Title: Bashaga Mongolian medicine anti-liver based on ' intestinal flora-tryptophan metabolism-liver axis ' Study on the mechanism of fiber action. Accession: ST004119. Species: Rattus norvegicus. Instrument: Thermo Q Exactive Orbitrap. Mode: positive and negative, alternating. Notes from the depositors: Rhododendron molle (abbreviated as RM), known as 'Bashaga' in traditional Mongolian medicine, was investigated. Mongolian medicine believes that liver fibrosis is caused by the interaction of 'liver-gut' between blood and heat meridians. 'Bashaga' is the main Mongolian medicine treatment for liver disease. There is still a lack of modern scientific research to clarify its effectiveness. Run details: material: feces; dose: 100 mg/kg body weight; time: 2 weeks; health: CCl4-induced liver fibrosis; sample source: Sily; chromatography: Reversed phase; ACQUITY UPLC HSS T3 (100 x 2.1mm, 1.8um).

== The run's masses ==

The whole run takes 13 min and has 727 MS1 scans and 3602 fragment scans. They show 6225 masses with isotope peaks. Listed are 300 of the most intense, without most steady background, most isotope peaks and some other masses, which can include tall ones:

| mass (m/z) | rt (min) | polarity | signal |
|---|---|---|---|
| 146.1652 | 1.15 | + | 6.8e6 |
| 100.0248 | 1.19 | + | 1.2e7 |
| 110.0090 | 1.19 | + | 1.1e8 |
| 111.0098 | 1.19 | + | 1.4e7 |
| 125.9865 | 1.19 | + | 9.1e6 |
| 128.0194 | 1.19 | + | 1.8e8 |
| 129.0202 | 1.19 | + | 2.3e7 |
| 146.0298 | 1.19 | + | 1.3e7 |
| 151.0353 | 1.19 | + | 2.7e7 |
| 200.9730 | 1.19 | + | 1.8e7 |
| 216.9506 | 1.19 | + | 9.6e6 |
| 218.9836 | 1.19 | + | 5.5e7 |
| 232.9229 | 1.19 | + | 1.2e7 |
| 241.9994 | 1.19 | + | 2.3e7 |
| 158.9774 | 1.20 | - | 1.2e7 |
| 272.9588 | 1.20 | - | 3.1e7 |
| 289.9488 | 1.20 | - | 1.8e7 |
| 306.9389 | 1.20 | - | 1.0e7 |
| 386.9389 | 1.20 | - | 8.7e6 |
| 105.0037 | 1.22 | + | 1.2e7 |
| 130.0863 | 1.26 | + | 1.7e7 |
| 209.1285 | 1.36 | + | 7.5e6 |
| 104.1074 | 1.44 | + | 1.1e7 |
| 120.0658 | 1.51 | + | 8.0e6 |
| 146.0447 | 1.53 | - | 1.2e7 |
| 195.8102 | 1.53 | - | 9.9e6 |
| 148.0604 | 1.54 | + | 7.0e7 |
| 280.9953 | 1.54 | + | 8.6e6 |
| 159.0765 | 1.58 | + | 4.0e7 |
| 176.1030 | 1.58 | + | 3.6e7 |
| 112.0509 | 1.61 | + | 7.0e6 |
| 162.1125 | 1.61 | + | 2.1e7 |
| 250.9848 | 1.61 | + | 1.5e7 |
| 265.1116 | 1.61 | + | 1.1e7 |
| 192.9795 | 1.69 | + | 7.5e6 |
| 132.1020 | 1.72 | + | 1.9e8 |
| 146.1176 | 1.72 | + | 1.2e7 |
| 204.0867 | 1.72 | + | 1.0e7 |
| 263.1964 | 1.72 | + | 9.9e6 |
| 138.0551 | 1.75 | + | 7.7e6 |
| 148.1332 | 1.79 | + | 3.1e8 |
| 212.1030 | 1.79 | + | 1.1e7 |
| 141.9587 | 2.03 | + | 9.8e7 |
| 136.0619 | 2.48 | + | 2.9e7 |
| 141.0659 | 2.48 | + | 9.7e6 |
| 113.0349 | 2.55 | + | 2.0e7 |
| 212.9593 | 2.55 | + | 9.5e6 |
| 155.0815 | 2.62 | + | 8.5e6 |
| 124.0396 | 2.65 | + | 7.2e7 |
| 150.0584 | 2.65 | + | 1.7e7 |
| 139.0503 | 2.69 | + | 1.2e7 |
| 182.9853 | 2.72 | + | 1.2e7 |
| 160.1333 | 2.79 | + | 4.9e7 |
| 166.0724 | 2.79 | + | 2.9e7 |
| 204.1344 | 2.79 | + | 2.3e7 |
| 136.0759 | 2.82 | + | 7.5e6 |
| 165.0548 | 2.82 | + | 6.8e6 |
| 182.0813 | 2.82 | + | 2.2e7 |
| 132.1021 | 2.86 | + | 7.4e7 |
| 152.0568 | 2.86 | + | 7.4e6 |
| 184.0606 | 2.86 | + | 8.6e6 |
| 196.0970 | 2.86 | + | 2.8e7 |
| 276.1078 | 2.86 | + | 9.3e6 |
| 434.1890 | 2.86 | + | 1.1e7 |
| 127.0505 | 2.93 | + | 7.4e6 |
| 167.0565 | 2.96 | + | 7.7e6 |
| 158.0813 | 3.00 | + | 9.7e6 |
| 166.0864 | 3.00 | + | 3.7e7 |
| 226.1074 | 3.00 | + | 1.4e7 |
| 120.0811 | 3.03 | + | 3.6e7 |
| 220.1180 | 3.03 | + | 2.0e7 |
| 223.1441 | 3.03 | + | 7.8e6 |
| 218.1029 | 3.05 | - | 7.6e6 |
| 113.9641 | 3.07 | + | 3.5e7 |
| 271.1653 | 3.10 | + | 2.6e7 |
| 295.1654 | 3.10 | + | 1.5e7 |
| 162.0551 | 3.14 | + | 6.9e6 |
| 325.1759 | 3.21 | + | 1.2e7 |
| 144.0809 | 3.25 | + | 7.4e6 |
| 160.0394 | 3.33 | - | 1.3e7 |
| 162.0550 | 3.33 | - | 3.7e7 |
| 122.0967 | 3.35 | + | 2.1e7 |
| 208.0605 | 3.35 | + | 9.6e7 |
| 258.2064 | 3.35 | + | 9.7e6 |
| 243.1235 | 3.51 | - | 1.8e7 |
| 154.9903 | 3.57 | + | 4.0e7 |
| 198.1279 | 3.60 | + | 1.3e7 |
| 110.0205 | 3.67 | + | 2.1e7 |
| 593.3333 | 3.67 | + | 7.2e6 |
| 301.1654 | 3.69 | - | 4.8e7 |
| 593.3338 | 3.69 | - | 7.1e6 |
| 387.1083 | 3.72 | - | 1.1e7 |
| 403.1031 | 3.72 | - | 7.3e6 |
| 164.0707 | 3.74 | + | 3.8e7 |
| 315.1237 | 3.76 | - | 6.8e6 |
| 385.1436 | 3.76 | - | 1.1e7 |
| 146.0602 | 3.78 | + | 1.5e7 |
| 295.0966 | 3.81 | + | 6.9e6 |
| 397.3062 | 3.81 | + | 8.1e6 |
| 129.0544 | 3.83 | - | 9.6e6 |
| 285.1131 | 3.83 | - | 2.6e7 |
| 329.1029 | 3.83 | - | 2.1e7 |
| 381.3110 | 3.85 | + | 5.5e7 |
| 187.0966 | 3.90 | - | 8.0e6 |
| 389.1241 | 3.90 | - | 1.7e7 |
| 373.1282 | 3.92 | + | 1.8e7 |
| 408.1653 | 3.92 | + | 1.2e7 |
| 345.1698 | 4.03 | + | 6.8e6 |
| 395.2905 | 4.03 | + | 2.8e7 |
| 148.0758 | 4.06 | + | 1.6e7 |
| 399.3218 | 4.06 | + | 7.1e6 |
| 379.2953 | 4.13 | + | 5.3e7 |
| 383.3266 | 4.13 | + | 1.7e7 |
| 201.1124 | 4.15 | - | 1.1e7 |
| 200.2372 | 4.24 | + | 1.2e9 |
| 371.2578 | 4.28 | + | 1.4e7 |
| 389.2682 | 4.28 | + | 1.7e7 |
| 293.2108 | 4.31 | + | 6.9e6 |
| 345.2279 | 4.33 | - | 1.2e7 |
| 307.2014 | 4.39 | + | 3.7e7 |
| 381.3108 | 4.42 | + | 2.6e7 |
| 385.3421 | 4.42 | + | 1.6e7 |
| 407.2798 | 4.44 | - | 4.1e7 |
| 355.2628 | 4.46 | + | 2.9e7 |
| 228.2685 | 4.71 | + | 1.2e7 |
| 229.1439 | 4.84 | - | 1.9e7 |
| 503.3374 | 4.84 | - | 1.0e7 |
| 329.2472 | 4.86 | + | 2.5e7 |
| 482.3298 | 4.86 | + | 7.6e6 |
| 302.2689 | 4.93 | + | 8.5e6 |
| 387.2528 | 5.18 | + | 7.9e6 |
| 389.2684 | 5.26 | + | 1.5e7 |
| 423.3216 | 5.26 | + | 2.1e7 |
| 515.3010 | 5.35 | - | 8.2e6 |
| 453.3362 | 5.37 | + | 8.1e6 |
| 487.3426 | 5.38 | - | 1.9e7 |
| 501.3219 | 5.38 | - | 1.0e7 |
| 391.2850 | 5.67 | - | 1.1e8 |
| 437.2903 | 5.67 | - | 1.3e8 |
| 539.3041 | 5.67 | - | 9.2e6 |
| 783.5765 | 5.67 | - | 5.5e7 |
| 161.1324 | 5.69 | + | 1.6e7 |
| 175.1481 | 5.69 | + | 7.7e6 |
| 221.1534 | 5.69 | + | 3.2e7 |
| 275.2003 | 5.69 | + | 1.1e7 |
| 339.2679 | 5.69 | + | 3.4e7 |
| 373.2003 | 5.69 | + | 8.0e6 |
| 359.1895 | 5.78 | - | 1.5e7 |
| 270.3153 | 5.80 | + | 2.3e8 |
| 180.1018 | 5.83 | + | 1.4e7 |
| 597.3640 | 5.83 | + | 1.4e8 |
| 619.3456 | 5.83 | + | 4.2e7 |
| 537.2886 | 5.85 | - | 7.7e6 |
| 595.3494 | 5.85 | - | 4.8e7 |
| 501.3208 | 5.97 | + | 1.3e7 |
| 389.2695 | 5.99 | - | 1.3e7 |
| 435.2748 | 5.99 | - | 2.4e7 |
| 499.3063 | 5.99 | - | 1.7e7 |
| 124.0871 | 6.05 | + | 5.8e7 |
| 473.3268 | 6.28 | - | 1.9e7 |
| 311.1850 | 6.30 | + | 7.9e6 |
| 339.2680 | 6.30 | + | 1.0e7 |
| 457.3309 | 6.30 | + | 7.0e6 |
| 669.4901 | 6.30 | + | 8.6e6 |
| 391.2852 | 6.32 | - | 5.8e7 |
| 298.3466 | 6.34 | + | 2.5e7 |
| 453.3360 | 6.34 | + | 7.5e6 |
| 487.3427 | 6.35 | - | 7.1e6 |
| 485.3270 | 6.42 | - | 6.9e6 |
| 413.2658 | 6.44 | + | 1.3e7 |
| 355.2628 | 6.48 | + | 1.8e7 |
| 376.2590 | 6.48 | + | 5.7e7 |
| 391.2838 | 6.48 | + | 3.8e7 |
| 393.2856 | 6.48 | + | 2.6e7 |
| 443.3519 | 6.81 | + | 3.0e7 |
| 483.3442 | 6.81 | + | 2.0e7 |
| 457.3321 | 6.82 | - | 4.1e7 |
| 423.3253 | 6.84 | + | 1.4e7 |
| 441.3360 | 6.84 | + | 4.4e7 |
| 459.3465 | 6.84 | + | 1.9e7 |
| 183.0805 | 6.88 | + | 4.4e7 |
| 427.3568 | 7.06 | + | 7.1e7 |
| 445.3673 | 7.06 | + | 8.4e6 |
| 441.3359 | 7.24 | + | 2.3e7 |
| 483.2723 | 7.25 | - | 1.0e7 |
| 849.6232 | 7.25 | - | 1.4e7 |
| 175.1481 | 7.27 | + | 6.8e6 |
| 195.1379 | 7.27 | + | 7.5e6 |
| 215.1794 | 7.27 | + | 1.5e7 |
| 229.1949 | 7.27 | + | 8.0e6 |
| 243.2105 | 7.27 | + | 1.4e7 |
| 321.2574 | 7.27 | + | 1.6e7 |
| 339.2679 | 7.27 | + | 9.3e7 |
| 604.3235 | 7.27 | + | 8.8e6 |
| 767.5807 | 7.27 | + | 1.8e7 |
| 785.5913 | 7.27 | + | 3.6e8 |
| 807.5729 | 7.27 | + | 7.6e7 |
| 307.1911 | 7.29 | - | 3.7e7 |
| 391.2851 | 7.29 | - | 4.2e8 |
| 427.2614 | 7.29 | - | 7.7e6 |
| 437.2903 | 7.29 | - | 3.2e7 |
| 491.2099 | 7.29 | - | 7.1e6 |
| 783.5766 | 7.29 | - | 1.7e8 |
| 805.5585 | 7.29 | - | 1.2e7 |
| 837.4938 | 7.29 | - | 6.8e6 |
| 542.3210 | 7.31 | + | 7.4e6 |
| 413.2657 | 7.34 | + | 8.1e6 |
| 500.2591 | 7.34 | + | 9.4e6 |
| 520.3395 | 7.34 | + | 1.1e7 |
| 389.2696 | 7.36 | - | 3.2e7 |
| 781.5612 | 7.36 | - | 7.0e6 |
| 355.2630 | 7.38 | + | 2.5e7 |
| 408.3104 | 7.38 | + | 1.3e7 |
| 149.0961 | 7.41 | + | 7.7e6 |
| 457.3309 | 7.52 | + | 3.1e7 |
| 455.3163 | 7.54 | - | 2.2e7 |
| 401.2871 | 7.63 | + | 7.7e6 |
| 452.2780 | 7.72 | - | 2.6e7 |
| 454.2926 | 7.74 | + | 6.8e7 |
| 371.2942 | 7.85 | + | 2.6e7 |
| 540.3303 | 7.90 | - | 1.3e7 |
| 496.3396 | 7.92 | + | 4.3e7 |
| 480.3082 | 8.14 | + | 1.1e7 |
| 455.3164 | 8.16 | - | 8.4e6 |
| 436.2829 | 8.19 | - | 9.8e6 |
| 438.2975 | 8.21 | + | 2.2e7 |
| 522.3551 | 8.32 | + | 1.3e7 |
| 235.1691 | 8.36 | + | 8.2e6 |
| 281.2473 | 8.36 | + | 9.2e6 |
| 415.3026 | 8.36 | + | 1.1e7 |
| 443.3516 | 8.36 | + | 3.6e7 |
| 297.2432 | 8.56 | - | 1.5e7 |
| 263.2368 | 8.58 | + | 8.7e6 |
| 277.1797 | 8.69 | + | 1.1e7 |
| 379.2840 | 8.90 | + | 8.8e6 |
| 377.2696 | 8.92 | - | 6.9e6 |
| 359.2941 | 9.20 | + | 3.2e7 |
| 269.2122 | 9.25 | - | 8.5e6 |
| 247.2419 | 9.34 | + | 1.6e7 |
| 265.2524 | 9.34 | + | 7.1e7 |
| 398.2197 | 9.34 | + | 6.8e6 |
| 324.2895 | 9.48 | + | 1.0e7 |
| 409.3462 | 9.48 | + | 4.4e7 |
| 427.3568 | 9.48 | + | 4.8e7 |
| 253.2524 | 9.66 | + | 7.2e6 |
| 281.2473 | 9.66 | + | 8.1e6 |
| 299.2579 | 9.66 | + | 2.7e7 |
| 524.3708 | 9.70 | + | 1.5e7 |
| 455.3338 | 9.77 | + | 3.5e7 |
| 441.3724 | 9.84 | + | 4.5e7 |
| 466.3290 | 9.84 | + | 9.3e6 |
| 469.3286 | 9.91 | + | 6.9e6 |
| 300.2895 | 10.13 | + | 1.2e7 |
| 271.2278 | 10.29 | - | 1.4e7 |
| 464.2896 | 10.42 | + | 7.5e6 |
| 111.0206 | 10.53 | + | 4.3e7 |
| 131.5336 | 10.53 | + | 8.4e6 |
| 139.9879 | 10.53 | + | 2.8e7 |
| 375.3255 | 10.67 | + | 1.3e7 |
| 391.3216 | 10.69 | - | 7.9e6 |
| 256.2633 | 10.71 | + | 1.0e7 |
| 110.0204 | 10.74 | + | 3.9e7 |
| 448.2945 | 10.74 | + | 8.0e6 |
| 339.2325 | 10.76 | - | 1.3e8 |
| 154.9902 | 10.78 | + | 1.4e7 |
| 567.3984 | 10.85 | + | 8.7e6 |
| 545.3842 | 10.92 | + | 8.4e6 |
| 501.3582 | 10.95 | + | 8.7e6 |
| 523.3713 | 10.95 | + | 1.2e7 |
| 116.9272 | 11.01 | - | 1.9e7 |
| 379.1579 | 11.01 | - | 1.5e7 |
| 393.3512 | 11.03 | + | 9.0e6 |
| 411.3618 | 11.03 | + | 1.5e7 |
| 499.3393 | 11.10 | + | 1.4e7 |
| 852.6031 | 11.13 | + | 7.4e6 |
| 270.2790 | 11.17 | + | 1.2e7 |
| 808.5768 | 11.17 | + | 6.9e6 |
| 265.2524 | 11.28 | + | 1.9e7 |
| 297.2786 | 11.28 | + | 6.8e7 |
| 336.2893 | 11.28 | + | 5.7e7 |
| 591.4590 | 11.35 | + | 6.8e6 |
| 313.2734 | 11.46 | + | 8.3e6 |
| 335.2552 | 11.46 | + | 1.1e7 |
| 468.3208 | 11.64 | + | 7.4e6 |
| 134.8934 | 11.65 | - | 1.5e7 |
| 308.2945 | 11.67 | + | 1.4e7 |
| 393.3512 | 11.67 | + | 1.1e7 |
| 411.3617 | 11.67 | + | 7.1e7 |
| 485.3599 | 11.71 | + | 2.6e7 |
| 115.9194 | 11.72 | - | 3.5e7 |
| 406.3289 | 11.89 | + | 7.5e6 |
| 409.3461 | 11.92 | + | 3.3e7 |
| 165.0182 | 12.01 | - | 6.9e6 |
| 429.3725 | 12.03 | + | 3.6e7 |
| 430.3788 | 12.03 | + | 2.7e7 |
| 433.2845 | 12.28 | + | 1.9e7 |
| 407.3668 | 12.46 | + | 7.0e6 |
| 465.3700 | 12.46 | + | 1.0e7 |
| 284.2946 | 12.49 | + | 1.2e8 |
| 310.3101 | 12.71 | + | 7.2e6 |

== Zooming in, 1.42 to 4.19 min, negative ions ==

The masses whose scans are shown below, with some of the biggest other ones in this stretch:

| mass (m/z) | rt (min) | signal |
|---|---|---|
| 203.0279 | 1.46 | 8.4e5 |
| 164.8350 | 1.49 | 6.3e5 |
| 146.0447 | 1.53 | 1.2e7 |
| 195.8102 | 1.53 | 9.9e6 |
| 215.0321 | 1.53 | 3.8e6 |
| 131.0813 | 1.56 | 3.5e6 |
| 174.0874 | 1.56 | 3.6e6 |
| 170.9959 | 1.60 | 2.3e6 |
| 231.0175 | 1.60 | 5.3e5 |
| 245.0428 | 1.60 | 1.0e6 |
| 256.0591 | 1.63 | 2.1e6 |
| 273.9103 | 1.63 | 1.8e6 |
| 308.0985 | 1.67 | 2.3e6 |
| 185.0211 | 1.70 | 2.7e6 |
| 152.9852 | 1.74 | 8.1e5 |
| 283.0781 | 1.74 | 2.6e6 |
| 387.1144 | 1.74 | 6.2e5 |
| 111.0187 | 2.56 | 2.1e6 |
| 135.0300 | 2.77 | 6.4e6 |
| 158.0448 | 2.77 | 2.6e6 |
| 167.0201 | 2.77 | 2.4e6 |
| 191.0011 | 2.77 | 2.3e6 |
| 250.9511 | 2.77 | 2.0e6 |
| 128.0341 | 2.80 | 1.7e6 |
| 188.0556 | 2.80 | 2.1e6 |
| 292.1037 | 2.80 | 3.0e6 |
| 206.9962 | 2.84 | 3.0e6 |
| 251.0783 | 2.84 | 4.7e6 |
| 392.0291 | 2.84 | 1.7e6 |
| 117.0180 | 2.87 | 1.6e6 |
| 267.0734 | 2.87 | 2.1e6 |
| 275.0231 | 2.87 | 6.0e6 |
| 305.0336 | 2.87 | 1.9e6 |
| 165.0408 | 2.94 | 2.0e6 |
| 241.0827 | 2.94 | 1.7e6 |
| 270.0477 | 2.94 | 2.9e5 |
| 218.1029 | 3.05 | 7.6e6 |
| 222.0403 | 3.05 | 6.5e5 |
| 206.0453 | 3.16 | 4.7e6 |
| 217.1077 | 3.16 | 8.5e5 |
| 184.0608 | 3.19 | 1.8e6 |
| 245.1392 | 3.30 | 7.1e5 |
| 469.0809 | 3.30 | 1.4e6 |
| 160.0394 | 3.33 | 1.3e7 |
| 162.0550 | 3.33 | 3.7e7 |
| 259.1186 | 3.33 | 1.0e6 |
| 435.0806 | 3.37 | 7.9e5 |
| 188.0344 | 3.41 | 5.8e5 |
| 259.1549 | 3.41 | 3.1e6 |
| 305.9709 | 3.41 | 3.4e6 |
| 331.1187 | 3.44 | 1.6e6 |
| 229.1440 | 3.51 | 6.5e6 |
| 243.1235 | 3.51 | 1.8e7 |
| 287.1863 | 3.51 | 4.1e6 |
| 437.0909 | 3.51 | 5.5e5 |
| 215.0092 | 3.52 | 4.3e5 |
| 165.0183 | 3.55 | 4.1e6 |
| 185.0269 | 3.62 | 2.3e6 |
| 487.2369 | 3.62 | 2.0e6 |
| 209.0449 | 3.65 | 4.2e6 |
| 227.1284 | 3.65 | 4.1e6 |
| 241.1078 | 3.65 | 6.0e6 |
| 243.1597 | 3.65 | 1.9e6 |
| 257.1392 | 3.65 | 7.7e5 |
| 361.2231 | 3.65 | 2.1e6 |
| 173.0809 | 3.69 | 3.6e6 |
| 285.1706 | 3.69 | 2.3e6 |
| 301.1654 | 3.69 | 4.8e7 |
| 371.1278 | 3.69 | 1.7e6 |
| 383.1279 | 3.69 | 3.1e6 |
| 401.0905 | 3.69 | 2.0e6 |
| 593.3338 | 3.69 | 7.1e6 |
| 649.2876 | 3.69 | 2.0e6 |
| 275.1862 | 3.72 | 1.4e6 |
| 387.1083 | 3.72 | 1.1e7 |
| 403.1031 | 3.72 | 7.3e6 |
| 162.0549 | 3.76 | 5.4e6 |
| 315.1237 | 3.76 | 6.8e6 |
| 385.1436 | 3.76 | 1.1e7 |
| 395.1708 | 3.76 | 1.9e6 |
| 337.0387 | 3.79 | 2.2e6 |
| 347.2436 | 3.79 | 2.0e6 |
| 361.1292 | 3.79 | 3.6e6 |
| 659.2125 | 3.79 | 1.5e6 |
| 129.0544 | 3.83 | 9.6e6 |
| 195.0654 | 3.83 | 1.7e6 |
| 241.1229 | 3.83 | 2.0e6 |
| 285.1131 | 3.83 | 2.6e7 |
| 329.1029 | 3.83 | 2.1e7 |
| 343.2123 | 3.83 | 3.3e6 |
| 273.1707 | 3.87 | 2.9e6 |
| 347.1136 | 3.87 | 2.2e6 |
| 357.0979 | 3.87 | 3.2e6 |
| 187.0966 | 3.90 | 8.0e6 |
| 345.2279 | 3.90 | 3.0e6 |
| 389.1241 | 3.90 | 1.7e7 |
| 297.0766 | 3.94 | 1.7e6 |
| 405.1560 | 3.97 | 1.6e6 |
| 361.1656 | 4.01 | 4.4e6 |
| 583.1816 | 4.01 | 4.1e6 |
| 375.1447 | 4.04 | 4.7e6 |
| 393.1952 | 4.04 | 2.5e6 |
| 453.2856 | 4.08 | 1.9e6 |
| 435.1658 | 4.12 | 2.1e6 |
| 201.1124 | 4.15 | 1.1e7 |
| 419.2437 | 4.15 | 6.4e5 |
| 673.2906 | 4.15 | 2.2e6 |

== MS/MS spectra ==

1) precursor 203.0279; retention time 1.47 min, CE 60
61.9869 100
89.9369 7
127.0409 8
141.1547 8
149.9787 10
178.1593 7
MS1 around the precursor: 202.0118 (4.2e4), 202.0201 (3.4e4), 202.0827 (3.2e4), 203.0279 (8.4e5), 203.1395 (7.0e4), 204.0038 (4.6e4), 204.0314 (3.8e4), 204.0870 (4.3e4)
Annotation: Likely inorganic or metal-containing ion. (p = 0.65)

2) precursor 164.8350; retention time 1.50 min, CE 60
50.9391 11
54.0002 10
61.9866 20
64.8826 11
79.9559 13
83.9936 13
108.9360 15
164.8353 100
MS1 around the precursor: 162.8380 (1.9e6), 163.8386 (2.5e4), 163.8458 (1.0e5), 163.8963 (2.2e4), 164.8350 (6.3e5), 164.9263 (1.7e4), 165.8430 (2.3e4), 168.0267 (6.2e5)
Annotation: Likely inorganic or metal-containing ion. (p = 0.65)

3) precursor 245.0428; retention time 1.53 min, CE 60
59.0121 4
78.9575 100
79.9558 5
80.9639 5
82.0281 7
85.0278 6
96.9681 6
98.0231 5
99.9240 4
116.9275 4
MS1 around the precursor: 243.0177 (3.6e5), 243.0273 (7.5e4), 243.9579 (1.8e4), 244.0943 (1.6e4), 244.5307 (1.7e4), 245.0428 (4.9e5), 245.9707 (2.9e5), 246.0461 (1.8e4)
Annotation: Likely inorganic or metal-containing ion. (p = 0.80)

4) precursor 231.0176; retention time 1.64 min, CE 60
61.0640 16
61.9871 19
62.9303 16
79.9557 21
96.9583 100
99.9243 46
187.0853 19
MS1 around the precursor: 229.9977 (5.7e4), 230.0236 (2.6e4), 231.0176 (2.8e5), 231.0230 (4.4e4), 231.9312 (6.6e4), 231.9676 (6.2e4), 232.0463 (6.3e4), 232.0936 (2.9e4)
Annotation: Likely inorganic or metal-containing ion. (p = 0.80)

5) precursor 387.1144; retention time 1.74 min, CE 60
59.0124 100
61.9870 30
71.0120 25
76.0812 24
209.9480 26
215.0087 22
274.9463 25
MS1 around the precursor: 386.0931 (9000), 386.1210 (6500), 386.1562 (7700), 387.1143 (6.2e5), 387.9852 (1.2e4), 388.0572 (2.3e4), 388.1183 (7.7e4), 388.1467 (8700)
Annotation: Ion formula probably C13H23O13-. Much of the strong signal is not assigned to this ion.

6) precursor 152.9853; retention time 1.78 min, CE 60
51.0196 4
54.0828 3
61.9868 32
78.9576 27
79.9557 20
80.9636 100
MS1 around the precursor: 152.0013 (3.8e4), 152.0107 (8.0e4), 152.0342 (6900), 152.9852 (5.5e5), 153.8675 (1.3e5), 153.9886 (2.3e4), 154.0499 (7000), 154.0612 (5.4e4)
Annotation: Likely inorganic or metal-containing ion. (p = 0.80)

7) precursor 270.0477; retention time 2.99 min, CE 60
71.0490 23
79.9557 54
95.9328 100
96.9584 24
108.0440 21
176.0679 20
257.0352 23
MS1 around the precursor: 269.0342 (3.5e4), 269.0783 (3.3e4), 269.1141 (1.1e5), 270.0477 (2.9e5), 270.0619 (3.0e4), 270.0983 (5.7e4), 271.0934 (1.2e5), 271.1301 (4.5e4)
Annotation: Likely inorganic or metal-containing ion. (p = 0.80)

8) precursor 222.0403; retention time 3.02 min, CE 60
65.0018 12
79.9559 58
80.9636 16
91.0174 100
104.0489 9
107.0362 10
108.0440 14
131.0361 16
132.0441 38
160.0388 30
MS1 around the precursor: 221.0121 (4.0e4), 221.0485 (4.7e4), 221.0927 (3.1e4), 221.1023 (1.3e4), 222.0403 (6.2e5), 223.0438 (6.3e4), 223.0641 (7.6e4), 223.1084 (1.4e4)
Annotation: Ion formula probably C10H8NO5-. This ion alone may not settle the call.

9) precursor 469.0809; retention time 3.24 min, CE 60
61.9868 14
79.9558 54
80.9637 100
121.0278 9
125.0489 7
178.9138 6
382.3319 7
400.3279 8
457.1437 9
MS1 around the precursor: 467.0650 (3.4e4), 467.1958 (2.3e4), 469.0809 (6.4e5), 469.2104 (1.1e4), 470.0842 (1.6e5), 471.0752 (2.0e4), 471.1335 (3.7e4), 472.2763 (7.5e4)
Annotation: Likely inorganic or metal-containing ion. (p = 0.80)

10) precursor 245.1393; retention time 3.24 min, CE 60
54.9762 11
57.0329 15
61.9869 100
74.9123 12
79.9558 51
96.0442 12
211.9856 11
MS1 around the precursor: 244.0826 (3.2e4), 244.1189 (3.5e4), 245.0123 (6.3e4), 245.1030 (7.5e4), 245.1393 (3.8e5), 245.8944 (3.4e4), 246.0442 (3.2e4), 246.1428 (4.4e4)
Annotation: Ion formula probably C12H21O5-. Much of the strong signal is not assigned to this ion.

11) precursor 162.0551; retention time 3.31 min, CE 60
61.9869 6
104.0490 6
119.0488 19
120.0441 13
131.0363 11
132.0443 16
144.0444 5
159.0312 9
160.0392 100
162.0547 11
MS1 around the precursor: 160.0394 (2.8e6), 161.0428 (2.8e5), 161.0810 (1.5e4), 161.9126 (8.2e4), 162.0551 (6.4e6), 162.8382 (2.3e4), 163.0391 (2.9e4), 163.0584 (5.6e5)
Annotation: Neutral losses: CH2O to 132.0443, C2H2O to 120.0441, HNCO to 119.0488.

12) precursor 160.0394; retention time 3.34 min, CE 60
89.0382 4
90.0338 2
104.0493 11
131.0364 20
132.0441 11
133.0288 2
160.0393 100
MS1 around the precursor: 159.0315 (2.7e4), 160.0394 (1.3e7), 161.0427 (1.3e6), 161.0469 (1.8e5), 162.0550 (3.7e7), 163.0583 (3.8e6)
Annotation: Neutral losses: HCN to 133.0288, CO to 132.0441.

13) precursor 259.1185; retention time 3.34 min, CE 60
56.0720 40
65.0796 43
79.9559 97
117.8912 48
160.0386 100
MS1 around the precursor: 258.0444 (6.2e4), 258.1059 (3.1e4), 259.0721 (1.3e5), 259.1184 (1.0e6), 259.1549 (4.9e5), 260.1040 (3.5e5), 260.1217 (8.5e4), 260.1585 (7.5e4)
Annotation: Ion formula probably C12H19O6-. Much of the strong signal is not assigned to this ion.

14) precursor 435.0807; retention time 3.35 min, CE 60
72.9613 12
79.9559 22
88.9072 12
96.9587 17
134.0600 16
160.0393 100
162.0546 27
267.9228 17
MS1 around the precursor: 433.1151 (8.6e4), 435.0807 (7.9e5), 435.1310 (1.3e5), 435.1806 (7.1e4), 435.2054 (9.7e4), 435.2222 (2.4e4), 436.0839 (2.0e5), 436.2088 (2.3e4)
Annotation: Likely inorganic or metal-containing ion. This scan alone may not settle the call. (p = 0.78)

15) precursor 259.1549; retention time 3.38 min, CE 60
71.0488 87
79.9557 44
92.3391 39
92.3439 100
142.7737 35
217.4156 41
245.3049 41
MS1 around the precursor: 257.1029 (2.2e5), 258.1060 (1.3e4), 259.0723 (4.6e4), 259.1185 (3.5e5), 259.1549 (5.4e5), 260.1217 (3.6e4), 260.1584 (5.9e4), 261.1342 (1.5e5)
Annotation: Ion formula probably C13H23O5-. Much of the strong signal is not assigned to this ion.

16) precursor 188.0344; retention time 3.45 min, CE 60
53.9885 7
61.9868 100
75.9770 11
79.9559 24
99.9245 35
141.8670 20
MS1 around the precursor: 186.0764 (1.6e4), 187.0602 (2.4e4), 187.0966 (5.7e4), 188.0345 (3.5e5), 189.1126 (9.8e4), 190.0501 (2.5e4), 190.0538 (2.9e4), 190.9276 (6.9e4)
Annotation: Likely inorganic or metal-containing ion. (p = 0.65)

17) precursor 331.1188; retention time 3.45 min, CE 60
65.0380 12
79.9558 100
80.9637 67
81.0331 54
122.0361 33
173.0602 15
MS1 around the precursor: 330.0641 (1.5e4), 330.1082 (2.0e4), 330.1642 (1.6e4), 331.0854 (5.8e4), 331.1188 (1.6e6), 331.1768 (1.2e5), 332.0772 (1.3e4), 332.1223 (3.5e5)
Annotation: Ion formula probably C18H19O6-. This ion alone may not settle the call. Much of the strong signal is not assigned to this ion.

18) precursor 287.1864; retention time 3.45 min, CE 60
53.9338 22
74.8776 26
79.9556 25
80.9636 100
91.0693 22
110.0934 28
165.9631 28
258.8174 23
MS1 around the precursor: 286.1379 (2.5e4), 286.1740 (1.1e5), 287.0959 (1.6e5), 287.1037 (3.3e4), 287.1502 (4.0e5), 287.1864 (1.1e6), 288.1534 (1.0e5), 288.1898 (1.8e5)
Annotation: Ion formula probably C15H27O5-. Much of the strong signal is not assigned to this ion.

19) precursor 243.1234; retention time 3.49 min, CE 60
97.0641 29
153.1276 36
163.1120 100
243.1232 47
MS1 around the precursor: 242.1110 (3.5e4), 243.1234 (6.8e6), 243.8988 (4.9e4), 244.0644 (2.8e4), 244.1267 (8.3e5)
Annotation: Ion formula probably C12H19O5-.

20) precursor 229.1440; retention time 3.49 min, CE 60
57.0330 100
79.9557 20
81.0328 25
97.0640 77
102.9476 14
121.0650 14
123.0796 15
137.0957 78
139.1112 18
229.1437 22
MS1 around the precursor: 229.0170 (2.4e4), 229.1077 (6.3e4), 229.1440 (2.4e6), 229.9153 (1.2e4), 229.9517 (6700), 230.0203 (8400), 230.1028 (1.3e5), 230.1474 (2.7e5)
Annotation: Ion formula probably C12H21O4-. This scan alone may not settle the call. Much of the strong signal is not assigned to this ion.

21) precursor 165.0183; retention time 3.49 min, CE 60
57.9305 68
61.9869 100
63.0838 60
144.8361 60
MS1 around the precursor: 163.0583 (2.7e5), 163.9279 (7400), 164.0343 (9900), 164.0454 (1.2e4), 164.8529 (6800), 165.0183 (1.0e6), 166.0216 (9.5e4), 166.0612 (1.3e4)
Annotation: Likely inorganic or metal-containing ion. (p = 0.65)

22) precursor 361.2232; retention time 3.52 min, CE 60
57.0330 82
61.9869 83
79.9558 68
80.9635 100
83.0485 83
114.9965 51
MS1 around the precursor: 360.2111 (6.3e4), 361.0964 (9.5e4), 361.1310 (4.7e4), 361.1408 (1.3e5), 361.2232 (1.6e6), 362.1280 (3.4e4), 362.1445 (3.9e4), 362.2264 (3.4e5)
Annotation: Ion formula probably C18H33O7-. This ion alone may not settle the call. Much of the strong signal is not assigned to this ion.

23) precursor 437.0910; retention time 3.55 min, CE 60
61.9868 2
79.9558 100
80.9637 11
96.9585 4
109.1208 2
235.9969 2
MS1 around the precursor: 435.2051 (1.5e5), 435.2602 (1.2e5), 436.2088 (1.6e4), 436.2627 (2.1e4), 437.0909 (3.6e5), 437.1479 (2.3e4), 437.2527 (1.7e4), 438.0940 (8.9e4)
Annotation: Likely inorganic or metal-containing ion. (p = 0.80)

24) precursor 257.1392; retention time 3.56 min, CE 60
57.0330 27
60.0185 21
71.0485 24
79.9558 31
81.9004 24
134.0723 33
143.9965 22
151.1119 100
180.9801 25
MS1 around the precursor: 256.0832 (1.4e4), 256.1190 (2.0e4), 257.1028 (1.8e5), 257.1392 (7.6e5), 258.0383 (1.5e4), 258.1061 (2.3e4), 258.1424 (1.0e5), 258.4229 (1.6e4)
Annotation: Ion formula probably C13H21O5-. Much of the strong signal is not assigned to this ion.

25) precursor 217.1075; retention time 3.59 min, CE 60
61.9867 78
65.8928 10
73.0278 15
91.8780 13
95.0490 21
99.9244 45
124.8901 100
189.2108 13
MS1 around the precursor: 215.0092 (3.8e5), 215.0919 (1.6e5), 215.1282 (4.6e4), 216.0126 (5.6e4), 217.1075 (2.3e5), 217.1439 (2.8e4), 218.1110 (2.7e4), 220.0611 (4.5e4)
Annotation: Likely inorganic or metal-containing ion. (p = 0.80)

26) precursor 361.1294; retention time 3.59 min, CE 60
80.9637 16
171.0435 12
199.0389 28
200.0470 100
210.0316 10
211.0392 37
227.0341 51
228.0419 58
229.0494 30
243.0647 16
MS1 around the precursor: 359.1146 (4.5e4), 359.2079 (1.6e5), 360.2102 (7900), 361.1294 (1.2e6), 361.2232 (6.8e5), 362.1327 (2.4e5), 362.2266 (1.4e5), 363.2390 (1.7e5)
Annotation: Ion formula probably C19H21O7-. This ion alone may not settle the call.

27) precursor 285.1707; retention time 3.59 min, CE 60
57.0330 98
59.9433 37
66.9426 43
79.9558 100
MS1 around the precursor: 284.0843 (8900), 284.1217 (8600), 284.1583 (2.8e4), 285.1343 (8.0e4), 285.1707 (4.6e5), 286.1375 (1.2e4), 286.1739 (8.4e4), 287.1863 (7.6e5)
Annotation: Ion formula probably C15H25O5-. This scan alone may not settle the call. Much of the strong signal is not assigned to this ion.

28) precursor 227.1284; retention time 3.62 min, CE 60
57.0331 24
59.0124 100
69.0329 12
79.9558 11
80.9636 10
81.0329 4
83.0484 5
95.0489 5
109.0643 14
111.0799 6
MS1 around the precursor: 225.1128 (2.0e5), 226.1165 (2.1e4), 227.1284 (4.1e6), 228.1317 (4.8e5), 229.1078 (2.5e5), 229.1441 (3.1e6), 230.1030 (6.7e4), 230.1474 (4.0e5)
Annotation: Ion formula probably C12H19O4-.

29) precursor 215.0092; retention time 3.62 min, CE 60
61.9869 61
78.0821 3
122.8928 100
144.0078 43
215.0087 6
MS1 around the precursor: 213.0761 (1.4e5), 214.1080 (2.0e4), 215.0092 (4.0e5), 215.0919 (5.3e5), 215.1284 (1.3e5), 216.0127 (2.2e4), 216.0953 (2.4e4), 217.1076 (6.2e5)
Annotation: Likely inorganic or metal-containing ion. (p = 0.80) The spectrum may be mixed.

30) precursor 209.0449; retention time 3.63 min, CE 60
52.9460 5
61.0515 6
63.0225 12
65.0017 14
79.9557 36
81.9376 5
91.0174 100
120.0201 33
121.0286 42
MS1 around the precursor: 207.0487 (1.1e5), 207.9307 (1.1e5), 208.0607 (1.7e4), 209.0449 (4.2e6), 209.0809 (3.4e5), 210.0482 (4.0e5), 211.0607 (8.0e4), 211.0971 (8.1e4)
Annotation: C10H9O5-; most likely C10H10O5 as [M-H]-. No structure assigned.

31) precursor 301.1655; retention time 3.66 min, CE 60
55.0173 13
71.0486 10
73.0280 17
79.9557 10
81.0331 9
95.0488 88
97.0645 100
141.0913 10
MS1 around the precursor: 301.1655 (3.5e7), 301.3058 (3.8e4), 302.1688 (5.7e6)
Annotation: C15H25O6-; most likely C15H26O6 as [M-H]-. No structure assigned.

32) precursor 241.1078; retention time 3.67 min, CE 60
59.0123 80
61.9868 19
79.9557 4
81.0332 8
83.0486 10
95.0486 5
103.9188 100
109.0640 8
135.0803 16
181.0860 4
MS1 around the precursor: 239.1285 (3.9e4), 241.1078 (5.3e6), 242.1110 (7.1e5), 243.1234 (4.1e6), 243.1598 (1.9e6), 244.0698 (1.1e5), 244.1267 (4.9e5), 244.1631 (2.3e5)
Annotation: Likely inorganic or metal-containing ion. This scan alone may not settle the call. (p = 0.78)

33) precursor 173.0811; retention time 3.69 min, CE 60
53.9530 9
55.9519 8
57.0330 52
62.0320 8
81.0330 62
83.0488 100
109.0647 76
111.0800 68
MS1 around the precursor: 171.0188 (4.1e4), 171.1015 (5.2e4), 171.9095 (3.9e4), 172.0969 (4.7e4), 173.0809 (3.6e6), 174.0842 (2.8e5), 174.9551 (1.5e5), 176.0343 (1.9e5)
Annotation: C8H13O4-; most likely C8H14O4 as [M-H]-. No structure assigned. Much of the strong signal is not assigned to this ion.

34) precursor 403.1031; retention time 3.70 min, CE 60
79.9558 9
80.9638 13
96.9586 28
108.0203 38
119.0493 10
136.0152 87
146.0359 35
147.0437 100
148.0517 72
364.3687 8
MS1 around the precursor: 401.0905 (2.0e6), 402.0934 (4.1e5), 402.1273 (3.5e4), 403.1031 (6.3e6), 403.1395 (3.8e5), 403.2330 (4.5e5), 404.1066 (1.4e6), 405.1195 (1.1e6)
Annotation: Ion formula probably C20H19O9-. This ion alone may not settle the call.

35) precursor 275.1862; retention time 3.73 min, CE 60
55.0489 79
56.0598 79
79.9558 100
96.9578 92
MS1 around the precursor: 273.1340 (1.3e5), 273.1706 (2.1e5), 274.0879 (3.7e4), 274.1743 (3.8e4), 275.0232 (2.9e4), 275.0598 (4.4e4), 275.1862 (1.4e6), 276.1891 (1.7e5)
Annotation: Composition C14H27O5-; not identified further. Much of the strong signal is not assigned to this ion.

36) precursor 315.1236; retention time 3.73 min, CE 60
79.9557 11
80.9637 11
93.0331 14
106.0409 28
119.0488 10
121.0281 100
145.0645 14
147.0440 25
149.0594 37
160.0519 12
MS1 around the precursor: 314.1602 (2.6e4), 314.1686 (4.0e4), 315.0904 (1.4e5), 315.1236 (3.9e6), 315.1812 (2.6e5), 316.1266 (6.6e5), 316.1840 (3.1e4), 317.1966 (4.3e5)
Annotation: Ion formula probably C18H19O5-.

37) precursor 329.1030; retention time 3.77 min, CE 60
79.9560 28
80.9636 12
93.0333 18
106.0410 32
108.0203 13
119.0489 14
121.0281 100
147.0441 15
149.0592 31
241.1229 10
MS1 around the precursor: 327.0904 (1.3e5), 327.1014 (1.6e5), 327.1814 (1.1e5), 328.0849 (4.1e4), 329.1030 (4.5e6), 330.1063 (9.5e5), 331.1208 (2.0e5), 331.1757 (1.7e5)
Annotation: C18H17O6-; most likely C18H18O6 as [M-H]-. No structure assigned.

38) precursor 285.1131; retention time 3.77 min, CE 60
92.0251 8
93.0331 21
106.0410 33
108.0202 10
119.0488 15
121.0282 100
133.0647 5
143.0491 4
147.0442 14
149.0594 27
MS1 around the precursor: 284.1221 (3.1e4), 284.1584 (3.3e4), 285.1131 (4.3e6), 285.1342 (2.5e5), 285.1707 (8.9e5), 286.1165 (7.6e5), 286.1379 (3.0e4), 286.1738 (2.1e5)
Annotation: Ion formula probably C17H17O4-.

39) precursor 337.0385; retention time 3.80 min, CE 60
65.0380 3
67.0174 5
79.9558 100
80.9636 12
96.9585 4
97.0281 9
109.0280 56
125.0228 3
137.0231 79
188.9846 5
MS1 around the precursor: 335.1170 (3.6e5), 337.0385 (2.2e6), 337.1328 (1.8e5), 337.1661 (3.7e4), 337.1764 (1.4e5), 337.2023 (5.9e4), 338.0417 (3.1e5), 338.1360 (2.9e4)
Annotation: C15H13O7S-; most likely C15H14O7S as [M-H]-. No structure assigned.

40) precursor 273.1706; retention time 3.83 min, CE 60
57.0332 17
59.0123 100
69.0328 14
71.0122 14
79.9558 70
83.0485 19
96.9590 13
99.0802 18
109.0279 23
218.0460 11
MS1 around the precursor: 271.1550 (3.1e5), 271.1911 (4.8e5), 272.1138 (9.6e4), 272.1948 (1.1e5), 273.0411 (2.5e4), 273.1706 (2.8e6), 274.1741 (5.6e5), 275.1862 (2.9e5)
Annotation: Composition C14H25O5-; not identified further. This scan alone may not settle the call. Much of the strong signal is not assigned to this ion.

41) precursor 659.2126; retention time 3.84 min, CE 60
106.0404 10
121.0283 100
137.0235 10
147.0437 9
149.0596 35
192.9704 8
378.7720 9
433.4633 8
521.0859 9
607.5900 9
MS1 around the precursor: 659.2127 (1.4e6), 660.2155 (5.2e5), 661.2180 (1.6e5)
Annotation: Appears at about the same time as scan 37, and the two masses fit one molecule, C18H18O6, as [M-H]- there and [2M-H]- here. That would make the ion C36H35O12-.

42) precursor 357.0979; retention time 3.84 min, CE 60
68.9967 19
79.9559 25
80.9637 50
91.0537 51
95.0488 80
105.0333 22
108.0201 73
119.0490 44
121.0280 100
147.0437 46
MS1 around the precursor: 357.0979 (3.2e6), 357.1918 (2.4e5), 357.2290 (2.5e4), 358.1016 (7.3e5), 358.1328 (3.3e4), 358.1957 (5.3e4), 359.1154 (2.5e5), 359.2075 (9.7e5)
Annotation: Ion formula probably C19H17O7-. Much of the strong signal is not assigned to this ion.

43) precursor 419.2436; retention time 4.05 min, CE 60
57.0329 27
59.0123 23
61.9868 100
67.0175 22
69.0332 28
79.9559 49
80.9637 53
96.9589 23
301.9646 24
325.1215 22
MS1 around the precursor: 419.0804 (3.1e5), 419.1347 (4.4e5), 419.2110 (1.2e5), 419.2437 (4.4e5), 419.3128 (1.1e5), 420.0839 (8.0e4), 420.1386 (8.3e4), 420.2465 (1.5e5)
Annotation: Ion formula probably C24H35O6-. This scan alone may not settle the call. Much of the strong signal is not assigned to this ion. The spectrum may be mixed.

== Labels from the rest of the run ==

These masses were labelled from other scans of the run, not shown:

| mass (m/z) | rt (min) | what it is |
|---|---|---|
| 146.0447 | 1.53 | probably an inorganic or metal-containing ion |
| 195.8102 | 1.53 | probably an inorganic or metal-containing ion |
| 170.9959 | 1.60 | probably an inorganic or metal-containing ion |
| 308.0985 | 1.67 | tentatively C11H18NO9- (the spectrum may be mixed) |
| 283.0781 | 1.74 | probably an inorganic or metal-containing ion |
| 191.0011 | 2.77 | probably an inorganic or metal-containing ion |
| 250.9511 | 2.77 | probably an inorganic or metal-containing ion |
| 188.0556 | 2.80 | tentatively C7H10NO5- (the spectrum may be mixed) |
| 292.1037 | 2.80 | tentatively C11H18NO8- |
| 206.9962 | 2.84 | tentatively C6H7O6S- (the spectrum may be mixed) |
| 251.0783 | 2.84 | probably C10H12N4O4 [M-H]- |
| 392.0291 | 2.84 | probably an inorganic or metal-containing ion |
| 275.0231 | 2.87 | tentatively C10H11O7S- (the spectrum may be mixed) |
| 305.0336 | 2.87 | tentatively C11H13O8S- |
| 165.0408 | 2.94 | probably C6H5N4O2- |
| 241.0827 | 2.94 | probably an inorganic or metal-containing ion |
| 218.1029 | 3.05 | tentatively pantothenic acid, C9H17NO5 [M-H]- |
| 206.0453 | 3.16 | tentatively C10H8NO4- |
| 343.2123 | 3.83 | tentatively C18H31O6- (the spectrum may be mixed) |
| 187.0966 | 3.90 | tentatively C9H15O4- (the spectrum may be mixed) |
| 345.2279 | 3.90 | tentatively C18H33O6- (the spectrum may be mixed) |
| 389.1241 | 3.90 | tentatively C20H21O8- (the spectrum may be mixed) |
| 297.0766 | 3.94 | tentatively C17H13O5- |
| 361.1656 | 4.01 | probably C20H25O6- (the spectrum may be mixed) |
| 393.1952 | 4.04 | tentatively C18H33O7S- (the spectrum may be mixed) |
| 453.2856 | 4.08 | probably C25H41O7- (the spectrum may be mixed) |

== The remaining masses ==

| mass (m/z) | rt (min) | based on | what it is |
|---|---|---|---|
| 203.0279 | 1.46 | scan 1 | probably an inorganic or metal-containing ion |
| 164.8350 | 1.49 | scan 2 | probably an inorganic or metal-containing ion |
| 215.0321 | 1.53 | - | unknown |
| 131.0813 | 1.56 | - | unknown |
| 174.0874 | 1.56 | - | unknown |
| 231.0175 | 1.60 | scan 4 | probably an inorganic or metal-containing ion |
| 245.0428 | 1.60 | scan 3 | probably an inorganic or metal-containing ion |
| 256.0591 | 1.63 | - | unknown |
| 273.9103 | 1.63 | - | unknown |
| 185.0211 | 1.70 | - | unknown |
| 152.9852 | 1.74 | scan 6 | probably an inorganic or metal-containing ion |
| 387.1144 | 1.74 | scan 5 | tentatively C13H23O13- (the spectrum may be mixed) |
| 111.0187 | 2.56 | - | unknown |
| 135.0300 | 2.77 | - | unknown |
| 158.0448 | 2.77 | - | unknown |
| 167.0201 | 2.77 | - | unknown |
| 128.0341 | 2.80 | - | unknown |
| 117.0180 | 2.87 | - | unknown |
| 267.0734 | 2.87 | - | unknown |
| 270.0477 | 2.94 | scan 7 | probably an inorganic or metal-containing ion |
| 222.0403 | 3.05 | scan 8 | tentatively C10H8NO5- |
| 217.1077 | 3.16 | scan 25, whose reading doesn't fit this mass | unknown |
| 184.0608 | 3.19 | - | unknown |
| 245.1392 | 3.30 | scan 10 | tentatively C12H21O5- (the spectrum may be mixed) |
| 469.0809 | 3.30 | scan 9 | probably an inorganic or metal-containing ion |
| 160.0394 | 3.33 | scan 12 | unknown |
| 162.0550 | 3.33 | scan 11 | unknown |
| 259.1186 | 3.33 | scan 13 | tentatively C12H19O6- (the spectrum may be mixed) |
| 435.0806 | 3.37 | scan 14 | probably an inorganic or metal-containing ion |
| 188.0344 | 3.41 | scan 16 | probably an inorganic or metal-containing ion |
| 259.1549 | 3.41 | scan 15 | tentatively C13H23O5- (the spectrum may be mixed) |
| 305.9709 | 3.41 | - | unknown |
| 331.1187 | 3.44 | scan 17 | tentatively C18H19O6- (the spectrum may be mixed) |
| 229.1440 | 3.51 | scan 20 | tentatively C12H21O4- (the spectrum may be mixed) |
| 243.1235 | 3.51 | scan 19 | tentatively C12H19O5- |
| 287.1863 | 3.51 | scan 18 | tentatively C15H27O5- (the spectrum may be mixed) |
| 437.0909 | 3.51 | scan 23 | probably an inorganic or metal-containing ion |
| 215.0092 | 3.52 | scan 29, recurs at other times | probably an inorganic or metal-containing ion (perhaps background, or a peak's tail) |
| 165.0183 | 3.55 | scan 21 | probably an inorganic or metal-containing ion |
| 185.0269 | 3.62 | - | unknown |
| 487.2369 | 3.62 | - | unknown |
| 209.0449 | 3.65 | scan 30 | probably C10H10O5 [M-H]- |
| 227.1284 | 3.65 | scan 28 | tentatively C12H19O4- |
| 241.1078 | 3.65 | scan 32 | probably an inorganic or metal-containing ion |
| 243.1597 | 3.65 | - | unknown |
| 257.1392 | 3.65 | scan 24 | tentatively C13H21O5- (the spectrum may be mixed) |
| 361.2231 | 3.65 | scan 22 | tentatively C18H33O7- (the spectrum may be mixed) |
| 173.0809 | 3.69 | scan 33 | probably C8H14O4 [M-H]- (the spectrum may be mixed) |
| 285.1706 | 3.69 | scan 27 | tentatively C15H25O5- (the spectrum may be mixed) |
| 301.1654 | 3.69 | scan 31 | probably C15H26O6 [M-H]- |
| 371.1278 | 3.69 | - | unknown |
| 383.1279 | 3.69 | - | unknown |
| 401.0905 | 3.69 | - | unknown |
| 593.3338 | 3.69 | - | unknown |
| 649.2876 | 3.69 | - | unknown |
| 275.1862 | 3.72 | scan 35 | probably C14H27O5- (the spectrum may be mixed) |
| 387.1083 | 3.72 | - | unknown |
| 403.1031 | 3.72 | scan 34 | tentatively C20H19O9- |
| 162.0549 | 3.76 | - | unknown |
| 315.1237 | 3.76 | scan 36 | tentatively C18H19O5- |
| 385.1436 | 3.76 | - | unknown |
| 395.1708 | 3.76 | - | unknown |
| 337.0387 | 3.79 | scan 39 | probably C15H14O7S [M-H]- |
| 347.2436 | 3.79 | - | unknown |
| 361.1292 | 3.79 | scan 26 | tentatively C19H21O7- |
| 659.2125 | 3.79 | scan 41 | tentatively C36H35O12- |
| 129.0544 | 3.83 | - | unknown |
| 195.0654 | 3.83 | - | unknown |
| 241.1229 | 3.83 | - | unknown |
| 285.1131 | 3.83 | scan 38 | tentatively C17H17O4- |
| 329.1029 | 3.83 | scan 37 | probably C18H18O6 [M-H]- |
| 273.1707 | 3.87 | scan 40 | probably C14H25O5- (the spectrum may be mixed) |
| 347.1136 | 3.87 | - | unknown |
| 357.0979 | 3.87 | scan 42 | tentatively C19H17O7- (the spectrum may be mixed) |
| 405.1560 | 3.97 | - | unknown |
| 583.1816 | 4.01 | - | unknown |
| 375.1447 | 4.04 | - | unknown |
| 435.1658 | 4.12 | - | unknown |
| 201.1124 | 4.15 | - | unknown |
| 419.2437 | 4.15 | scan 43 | tentatively C24H35O6- (the spectrum may be mixed) |
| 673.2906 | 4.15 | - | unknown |